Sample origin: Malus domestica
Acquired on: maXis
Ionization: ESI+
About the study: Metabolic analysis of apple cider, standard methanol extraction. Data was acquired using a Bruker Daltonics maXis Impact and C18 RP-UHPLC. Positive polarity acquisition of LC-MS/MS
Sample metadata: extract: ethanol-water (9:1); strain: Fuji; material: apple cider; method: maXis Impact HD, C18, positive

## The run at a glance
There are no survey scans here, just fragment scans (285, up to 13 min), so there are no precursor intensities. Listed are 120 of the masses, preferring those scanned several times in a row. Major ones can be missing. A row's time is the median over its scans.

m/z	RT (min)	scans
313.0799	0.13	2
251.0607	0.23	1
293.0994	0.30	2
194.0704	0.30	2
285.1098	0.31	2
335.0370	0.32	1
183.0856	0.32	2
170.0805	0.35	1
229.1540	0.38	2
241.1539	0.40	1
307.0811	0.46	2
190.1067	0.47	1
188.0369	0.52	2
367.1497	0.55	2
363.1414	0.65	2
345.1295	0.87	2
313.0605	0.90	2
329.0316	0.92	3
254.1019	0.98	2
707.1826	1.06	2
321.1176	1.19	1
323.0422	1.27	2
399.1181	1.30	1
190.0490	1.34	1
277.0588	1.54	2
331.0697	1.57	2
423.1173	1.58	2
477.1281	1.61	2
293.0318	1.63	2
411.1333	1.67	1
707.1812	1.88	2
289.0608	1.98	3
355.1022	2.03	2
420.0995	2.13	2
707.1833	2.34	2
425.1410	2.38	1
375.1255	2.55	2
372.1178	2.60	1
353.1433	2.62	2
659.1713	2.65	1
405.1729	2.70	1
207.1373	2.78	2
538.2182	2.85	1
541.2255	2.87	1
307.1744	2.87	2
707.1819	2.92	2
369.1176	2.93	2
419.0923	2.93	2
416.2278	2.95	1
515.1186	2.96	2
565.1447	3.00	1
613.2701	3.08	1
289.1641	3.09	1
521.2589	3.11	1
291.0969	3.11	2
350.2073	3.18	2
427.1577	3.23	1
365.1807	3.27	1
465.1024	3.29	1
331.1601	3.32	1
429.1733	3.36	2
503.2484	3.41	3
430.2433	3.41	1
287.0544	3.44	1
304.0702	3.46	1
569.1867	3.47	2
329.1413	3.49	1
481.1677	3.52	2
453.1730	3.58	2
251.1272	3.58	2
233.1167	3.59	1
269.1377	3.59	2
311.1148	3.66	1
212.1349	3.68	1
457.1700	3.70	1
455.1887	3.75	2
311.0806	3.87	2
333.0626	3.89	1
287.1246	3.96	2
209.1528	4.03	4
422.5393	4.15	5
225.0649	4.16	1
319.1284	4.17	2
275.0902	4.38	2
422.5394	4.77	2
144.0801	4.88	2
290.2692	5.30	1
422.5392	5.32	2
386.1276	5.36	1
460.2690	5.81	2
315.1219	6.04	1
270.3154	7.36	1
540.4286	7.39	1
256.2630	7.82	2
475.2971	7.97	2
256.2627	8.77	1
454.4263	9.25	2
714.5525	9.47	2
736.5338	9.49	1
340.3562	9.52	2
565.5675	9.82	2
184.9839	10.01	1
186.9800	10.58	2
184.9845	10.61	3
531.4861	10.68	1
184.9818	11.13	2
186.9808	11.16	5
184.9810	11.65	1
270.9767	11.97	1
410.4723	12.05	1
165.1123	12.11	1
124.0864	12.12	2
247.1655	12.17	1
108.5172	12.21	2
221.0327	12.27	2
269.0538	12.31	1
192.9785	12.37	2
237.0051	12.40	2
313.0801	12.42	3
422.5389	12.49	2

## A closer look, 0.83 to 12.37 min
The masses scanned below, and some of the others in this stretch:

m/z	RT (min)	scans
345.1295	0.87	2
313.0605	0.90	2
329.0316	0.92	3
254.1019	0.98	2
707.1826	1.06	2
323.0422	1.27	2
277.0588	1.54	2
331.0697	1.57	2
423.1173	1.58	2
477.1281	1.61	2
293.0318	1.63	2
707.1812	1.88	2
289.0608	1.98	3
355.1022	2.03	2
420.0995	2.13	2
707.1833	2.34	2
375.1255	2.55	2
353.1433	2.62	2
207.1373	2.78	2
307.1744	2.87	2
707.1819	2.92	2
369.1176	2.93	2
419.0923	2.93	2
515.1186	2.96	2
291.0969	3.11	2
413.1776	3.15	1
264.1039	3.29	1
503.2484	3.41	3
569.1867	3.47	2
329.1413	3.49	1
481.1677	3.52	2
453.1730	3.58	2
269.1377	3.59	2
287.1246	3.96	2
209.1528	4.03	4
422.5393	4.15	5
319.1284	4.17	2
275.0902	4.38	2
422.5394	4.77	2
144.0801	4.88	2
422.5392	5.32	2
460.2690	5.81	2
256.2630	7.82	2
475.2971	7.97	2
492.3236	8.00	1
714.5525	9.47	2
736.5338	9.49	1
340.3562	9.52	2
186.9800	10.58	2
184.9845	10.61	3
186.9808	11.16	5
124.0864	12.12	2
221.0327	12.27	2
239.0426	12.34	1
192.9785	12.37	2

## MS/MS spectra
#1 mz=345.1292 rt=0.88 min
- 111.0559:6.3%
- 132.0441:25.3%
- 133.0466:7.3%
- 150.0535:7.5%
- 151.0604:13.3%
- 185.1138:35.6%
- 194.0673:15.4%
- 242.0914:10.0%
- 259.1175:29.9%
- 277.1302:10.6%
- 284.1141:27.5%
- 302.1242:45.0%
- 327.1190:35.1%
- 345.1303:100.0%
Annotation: Losses from the precursor: H2O to 327.1190, HNCO to 302.1242. Small ions: 111.0559 C5H7N2O+. Ranked ion formulas (unconfirmed): C15H17N6O4+, score 0.12. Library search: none.

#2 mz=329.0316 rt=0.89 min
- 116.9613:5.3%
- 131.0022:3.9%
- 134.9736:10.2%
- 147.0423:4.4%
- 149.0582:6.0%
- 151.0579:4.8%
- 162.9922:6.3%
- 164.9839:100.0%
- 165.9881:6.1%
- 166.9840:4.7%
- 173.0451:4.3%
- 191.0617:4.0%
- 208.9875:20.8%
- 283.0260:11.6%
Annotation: Reads as inorganic or metal-containing ion.

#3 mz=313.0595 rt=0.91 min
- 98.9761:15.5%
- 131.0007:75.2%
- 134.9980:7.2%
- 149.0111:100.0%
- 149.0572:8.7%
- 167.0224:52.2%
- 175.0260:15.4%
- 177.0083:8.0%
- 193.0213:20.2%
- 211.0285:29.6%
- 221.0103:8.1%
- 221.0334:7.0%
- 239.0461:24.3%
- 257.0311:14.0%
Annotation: Ranked ion formulas (unconfirmed): C11H13N4O5S+, score 0.44. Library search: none.

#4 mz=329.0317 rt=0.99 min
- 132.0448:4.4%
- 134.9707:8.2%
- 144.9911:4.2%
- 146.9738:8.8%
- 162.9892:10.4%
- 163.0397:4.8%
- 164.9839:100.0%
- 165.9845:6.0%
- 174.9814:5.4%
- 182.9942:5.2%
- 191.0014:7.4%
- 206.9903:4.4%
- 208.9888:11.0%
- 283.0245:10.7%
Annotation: Reads as inorganic or metal-containing ion.

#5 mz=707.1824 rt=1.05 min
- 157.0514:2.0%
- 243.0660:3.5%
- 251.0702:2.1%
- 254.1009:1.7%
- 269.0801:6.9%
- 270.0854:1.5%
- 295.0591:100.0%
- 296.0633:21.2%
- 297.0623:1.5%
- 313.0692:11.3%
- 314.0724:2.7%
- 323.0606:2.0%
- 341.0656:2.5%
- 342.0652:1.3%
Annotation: [M+H]+ of C32H34O18; best candidate, uncertain: O=C(OC1CC(O)(C(=O)O)CC(O)C1O)C1=Cc2cc(O)c(O)cc2C(c2ccc(O)c(O)c2)C1C(=O)OC1CC(O)(C(=O)O)CC(O)C1O. Class: Aryltetralin lignans.
Annotated peaks: m/z 313.0692 C17H13O6+; m/z 295.0591 C17H11O5+; m/z 269.0801 C16H13O4+
Chance of each structure for C32H34O18 [M+H]+: O=C(OC1CC(O)(C(=O)O)CC(O)C1O)C1=Cc2cc(O)c(O)cc2C(c2ccc(O)c(O)c2)C1C(=O)OC1CC(O)(C(=O)O)CC(O)C1O: 51%; O=C(C=Cc1cc(O)c2c(c1)C(c1ccc(O)c(O)c1)C(C(=O)OC1CC(O)(C(=O)O)CC(O)C1O)O2)OC1CC(O)(C(=O)O)CC(O)C1O: 4%; O=C(C=Cc1ccc(O)c2c1C(C(=O)OC1CC(O)(C(=O)O)CC(O)C1O)C(c1ccc(O)c(O)c1)O2)OC1CC(O)(C(=O)O)CC(O)C1O: 4%; O=C(C=Cc1cc(O)c2c(c1)C(C(=O)OC1CC(O)(C(=O)O)CC(O)C1O)C(c1ccc(O)c(O)c1)O2)OC1CC(O)(C(=O)O)CC(O)C1O: 3%; none of these: 38%

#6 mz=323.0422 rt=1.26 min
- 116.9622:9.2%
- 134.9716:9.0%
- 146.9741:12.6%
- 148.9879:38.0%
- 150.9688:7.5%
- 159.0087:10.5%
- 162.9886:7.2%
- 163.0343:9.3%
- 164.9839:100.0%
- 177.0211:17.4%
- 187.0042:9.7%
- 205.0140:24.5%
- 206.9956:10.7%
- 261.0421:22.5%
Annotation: Formula: undetermined. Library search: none.

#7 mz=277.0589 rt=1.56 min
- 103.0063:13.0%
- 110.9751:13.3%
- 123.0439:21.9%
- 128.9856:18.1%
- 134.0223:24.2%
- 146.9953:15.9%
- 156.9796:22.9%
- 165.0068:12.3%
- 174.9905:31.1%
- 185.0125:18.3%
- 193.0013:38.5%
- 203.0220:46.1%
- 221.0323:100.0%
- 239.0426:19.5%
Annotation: Reads as metal adduct ion.

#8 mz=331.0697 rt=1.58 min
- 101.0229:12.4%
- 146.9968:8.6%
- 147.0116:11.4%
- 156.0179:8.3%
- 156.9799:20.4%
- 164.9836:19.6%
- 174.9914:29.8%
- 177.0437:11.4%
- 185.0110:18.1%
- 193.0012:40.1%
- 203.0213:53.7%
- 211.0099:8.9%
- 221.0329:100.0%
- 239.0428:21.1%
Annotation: Reads as metal adduct ion.

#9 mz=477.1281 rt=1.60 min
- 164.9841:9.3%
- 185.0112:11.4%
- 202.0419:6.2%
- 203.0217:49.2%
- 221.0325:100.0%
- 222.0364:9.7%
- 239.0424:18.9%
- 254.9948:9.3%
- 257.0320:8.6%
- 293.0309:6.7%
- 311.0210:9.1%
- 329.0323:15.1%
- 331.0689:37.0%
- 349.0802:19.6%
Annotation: Losses from the precursor: C6H10O4 to 331.0689. Formula: undetermined. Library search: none.

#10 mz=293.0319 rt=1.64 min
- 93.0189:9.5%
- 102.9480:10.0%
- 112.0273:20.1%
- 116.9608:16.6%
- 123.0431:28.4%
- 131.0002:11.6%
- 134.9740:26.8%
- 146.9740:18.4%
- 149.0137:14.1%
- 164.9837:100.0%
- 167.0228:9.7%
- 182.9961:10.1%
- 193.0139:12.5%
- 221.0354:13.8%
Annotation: Reads as metal adduct ion.

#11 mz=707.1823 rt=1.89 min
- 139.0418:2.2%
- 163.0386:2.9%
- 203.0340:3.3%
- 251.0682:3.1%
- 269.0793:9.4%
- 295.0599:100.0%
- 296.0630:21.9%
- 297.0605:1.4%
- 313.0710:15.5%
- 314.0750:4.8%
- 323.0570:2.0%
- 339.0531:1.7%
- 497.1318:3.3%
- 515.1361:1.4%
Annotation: [M+H]+ of C32H34O18; best candidate, uncertain: O=C(OC1CC(O)(C(=O)O)CC(O)C1O)C1=Cc2cc(O)c(O)cc2C(c2ccc(O)c(O)c2)C1C(=O)OC1CC(O)(C(=O)O)CC(O)C1O. Class: Aryltetralin lignans.
Annotated peaks: m/z 313.0710 C17H13O6+; m/z 295.0599 C17H11O5+; m/z 269.0793 C16H13O4+
Chance of each structure for C32H34O18 [M+H]+: O=C(OC1CC(O)(C(=O)O)CC(O)C1O)C1=Cc2cc(O)c(O)cc2C(c2ccc(O)c(O)c2)C1C(=O)OC1CC(O)(C(=O)O)CC(O)C1O: 51%; O=C(C=Cc1cc(O)c2c(c1)C(c1ccc(O)c(O)c1)C(C(=O)OC1CC(O)(C(=O)O)CC(O)C1O)O2)OC1CC(O)(C(=O)O)CC(O)C1O: 4%; O=C(C=Cc1ccc(O)c2c1C(C(=O)OC1CC(O)(C(=O)O)CC(O)C1O)C(c1ccc(O)c(O)c1)O2)OC1CC(O)(C(=O)O)CC(O)C1O: 4%; O=C(C=Cc1cc(O)c2c(c1)C(C(=O)OC1CC(O)(C(=O)O)CC(O)C1O)C(c1ccc(O)c(O)c1)O2)OC1CC(O)(C(=O)O)CC(O)C1O: 3%; none of these: 38%

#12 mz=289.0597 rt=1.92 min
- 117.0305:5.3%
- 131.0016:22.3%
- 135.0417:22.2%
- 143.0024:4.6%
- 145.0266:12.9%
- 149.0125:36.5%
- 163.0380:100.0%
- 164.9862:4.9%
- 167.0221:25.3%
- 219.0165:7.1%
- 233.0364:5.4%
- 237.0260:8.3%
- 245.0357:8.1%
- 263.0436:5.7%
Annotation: Probably not a sample metabolite as such: calcium adduct ion, CaC10H17O7+.

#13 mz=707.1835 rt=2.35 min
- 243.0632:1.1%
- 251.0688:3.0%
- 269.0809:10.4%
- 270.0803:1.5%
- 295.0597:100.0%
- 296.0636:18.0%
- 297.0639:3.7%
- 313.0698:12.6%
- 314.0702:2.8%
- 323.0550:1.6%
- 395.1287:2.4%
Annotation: [M+H]+ of C32H34O18; best candidate, uncertain: O=C(OC1CC(O)(C(=O)O)CC(O)C1O)C1=Cc2cc(O)c(O)cc2C(c2ccc(O)c(O)c2)C1C(=O)OC1CC(O)(C(=O)O)CC(O)C1O. Class: Aryltetralin lignans.
Annotated peaks: m/z 313.0698 C17H13O6+; m/z 295.0597 C17H11O5+; m/z 269.0809 C16H13O4+
Chance of each structure for C32H34O18 [M+H]+: O=C(OC1CC(O)(C(=O)O)CC(O)C1O)C1=Cc2cc(O)c(O)cc2C(c2ccc(O)c(O)c2)C1C(=O)OC1CC(O)(C(=O)O)CC(O)C1O: 51%; O=C(C=Cc1cc(O)c2c(c1)C(c1ccc(O)c(O)c1)C(C(=O)OC1CC(O)(C(=O)O)CC(O)C1O)O2)OC1CC(O)(C(=O)O)CC(O)C1O: 4%; O=C(C=Cc1ccc(O)c2c1C(C(=O)OC1CC(O)(C(=O)O)CC(O)C1O)C(c1ccc(O)c(O)c1)O2)OC1CC(O)(C(=O)O)CC(O)C1O: 4%; O=C(C=Cc1cc(O)c2c(c1)C(C(=O)OC1CC(O)(C(=O)O)CC(O)C1O)C(c1ccc(O)c(O)c1)O2)OC1CC(O)(C(=O)O)CC(O)C1O: 3%; none of these: 38%

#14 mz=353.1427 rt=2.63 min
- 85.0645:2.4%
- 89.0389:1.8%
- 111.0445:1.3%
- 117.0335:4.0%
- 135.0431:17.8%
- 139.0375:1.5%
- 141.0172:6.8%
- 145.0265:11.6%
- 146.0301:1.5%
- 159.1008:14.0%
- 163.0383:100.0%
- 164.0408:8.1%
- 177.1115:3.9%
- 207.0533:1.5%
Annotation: Best ion formula, uncertain: C14H25O10+. Another ion of the same compound would help confirm this.
Annotated peaks: m/z 163.0383 C9H7O3+; m/z 159.1008 C8H15O3+; m/z 141.0172 C6H5O4+; m/z 135.0431 C8H7O2+; m/z 117.0335 C8H5O+

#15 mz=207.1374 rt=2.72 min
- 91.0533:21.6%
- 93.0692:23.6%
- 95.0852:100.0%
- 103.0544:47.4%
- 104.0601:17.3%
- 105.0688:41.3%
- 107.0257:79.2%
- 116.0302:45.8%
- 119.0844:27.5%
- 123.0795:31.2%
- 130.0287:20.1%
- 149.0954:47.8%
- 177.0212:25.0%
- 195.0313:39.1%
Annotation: C13H19O2+; most likely C13H18O2 as [M+H]+. No structure assigned.
Annotated peaks: m/z 149.0954 C10H13O+ (loss of C3H6O); m/z 123.0795 C8H11O+ (loss of C5H8O); m/z 119.0844 C9H11+ (loss of C4H8O2); m/z 105.0688 C8H9+; m/z 103.0544 C8H7+; m/z 95.0852 C7H11+; m/z 93.0692 C7H9+; m/z 91.0533 C7H7+
Chance of each structure for C13H18O2 [M+H]+: 4-Oxo-b-ionone, CC(=O)C=CC1=C(C)C(=O)CCC1(C)C: 6%; 3,5,5-trimethyl-4-[(E)-3-oxobut-1-enyl]cyclohex-3-en-1-one, CC(=O)C=CC1=C(C)CC(=O)CC1(C)C: 4%; none of these: 90%

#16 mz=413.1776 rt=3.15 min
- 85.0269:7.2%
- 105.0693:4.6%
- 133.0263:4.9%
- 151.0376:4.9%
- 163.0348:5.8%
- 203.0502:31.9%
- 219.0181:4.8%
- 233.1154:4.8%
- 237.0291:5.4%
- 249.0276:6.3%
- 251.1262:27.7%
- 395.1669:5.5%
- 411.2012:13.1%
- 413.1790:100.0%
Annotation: Composition C18H30NaO9+; not identified further. This scan alone may not settle the call.

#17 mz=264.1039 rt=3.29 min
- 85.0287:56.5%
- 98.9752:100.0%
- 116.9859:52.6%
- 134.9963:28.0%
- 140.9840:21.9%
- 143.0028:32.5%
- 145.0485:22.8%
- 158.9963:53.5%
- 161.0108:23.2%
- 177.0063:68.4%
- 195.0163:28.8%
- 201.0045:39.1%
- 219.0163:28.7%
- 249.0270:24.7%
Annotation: Small ions: 85.0287 C4H5O2+. Formula: undetermined. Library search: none.

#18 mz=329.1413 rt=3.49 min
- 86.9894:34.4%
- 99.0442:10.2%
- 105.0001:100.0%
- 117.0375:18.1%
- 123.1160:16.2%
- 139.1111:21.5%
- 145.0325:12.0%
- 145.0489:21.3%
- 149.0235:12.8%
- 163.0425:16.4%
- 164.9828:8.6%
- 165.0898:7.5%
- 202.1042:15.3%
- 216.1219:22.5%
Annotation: Small ions: 123.1160 C9H15+, 99.0442 C5H7O2+. Formula: undetermined. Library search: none.

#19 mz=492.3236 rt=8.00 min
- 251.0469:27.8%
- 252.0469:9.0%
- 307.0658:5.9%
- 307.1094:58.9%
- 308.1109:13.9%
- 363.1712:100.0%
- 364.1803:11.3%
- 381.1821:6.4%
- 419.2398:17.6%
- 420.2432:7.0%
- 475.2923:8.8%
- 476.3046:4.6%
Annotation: [M+NH4]+ of C28H43O4P; best candidate, uncertain: bis(2,4-ditert-butylphenyl) hydrogen phosphate, CC(C)(C)c1ccc(OP(=O)(O)Oc2ccc(C(C)(C)C)cc2C(C)(C)C)c(C(C)(C)C)c1. Class: Organic phosphoric acids and derivatives.
Annotated peaks: m/z 475.2923 C28H44O4P+ (loss of NH3); m/z 364.1803 C20H29O4P+•; m/z 363.1712 C20H28O4P+; m/z 307.1094 C16H20O4P+
Chance of each structure for C28H43O4P [M+NH4]+: bis(2,4-ditert-butylphenyl) hydrogen phosphate, CC(C)(C)c1ccc(OP(=O)(O)Oc2ccc(C(C)(C)C)cc2C(C)(C)C)c(C(C)(C)C)c1: 63%; bis(2,6-ditert-butylphenyl) hydrogen phosphate, CC(C)(C)c1cccc(C(C)(C)C)c1OP(=O)(O)Oc1c(C(C)(C)C)cccc1C(C)(C)C: 4%; bis(3,5-ditert-butylphenyl) hydrogen phosphate, CC(C)(C)c1cc(OP(=O)(O)Oc2cc(C(C)(C)C)cc(C(C)(C)C)c2)cc(C(C)(C)C)c1: 3%; none of these: 30%

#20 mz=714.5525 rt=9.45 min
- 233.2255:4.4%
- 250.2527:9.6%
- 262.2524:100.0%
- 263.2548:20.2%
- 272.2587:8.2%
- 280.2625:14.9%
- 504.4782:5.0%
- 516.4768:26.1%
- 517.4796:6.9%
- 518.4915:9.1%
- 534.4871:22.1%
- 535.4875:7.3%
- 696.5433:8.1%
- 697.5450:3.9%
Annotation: A weak lead: HexCer 34:2;O3, C40H75NO9, [M+H]+.
Annotated peaks: m/z 696.5433 C40H74NO8+ (loss of H2O); m/z 534.4871 C34H64NO3+; m/z 518.4915 C34H64NO2+; m/z 516.4768 C34H62NO2+; m/z 504.4782 C33H62NO2+; m/z 280.2625 C18H34NO+; m/z 272.2587 C16H34NO2+; m/z 262.2524 C18H32N+; m/z 250.2527 C17H32N+; m/z 233.2255 C17H29+

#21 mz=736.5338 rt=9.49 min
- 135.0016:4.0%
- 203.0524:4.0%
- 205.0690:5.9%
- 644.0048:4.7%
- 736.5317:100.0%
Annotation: Elutes with scan 20, and together they fit one molecule, C40H75NO9, as [M+H]+ there and [M+Na]+ here. A weak lead: HexCer 34:2;O3, C40H75NO9, [M+Na]+.
Annotated peaks: m/z 736.5317 C40H75NNaO9+ (precursor); m/z 203.0524 C6H12NaO6+

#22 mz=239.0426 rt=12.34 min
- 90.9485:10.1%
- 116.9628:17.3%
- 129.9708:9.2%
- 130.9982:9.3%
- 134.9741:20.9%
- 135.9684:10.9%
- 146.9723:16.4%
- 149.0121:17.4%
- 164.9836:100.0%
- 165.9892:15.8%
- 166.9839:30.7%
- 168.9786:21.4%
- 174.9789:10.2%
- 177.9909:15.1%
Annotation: Reads as inorganic or metal-containing ion.

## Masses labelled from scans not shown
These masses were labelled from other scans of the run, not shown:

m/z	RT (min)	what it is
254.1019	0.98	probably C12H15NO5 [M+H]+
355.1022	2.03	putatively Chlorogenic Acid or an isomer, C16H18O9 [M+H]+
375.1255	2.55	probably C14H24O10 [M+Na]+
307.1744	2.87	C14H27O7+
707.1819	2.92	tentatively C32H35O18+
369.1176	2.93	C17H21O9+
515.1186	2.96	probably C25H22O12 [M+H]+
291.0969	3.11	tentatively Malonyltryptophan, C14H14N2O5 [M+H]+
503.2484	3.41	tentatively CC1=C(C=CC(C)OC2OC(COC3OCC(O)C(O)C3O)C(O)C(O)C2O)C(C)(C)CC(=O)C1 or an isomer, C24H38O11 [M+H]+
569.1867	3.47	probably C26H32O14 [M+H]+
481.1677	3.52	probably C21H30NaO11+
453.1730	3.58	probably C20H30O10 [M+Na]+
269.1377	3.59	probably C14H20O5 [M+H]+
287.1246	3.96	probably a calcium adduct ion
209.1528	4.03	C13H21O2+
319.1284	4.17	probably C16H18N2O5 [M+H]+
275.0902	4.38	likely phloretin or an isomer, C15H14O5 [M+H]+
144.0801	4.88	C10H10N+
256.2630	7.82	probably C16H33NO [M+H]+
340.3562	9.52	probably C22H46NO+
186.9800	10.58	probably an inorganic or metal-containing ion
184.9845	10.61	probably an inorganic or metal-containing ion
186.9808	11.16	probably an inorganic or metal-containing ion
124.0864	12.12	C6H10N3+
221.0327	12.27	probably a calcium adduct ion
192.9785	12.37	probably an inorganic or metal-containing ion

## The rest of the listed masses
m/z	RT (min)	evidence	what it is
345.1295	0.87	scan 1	unknown
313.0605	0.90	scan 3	unknown
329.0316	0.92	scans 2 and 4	probably an inorganic or metal-containing ion
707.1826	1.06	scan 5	tentatively O=C(OC1CC(O)(C(=O)O)CC(O)C1O)C1=Cc2cc(O)c(O)cc2C(c2ccc(O)c(O)c2)C1C(=O)OC1CC(O)(C(=O)O)CC(O)C1O, C32H34O18 [M+H]+
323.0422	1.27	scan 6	unknown
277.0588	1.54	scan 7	probably a metal adduct ion
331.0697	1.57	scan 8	probably a metal adduct ion
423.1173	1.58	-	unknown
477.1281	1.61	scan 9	unknown
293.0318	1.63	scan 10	probably a metal adduct ion
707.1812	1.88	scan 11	tentatively O=C(OC1CC(O)(C(=O)O)CC(O)C1O)C1=Cc2cc(O)c(O)cc2C(c2ccc(O)c(O)c2)C1C(=O)OC1CC(O)(C(=O)O)CC(O)C1O, C32H34O18 [M+H]+
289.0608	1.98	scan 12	probably a calcium adduct ion
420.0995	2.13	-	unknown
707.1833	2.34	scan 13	tentatively O=C(OC1CC(O)(C(=O)O)CC(O)C1O)C1=Cc2cc(O)c(O)cc2C(c2ccc(O)c(O)c2)C1C(=O)OC1CC(O)(C(=O)O)CC(O)C1O, C32H34O18 [M+H]+
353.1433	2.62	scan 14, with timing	probably [M+H]+ of the molecule that gives 375.1255 (C14H24O10)
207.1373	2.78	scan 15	probably C13H18O2 [M+H]+
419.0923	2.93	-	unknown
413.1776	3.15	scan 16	probably C18H30NaO9+
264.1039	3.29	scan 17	unknown
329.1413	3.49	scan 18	unknown
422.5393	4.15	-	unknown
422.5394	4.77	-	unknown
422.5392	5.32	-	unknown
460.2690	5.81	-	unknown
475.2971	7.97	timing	probably [M+H]+ of the molecule that gives 492.3236 (C28H43O4P), usually a lab contaminant
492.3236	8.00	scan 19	tentatively bis(2,4-ditert-butylphenyl) hydrogen phosphate, C28H43O4P [M+NH4]+, usually a lab contaminant
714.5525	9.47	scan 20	tentatively HexCer 34:2;O3, C40H75NO9 [M+H]+
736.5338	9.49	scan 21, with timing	probably [M+Na]+ of the molecule that gives 714.5525 (tentatively HexCer 34:2;O3)
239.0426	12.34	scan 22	probably an inorganic or metal-containing ion

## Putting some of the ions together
- At 2.55 min, 2 masses probably come from one molecule, C14H24O10: 375.1255 [M+Na]+ and 353.1433 [M+H]+.
- At 8.00 min, 2 masses probably come from one molecule, tentatively bis(2,4-ditert-butylphenyl) hydrogen phosphate (C28H43O4P), usually a lab contaminant: 492.3236 [M+NH4]+ and 475.2971 [M+H]+.
- At 9.47 min, 2 masses probably come from one molecule, tentatively HexCer 34:2;O3 (C40H75NO9): 714.5525 [M+H]+ and 736.5338 [M+Na]+.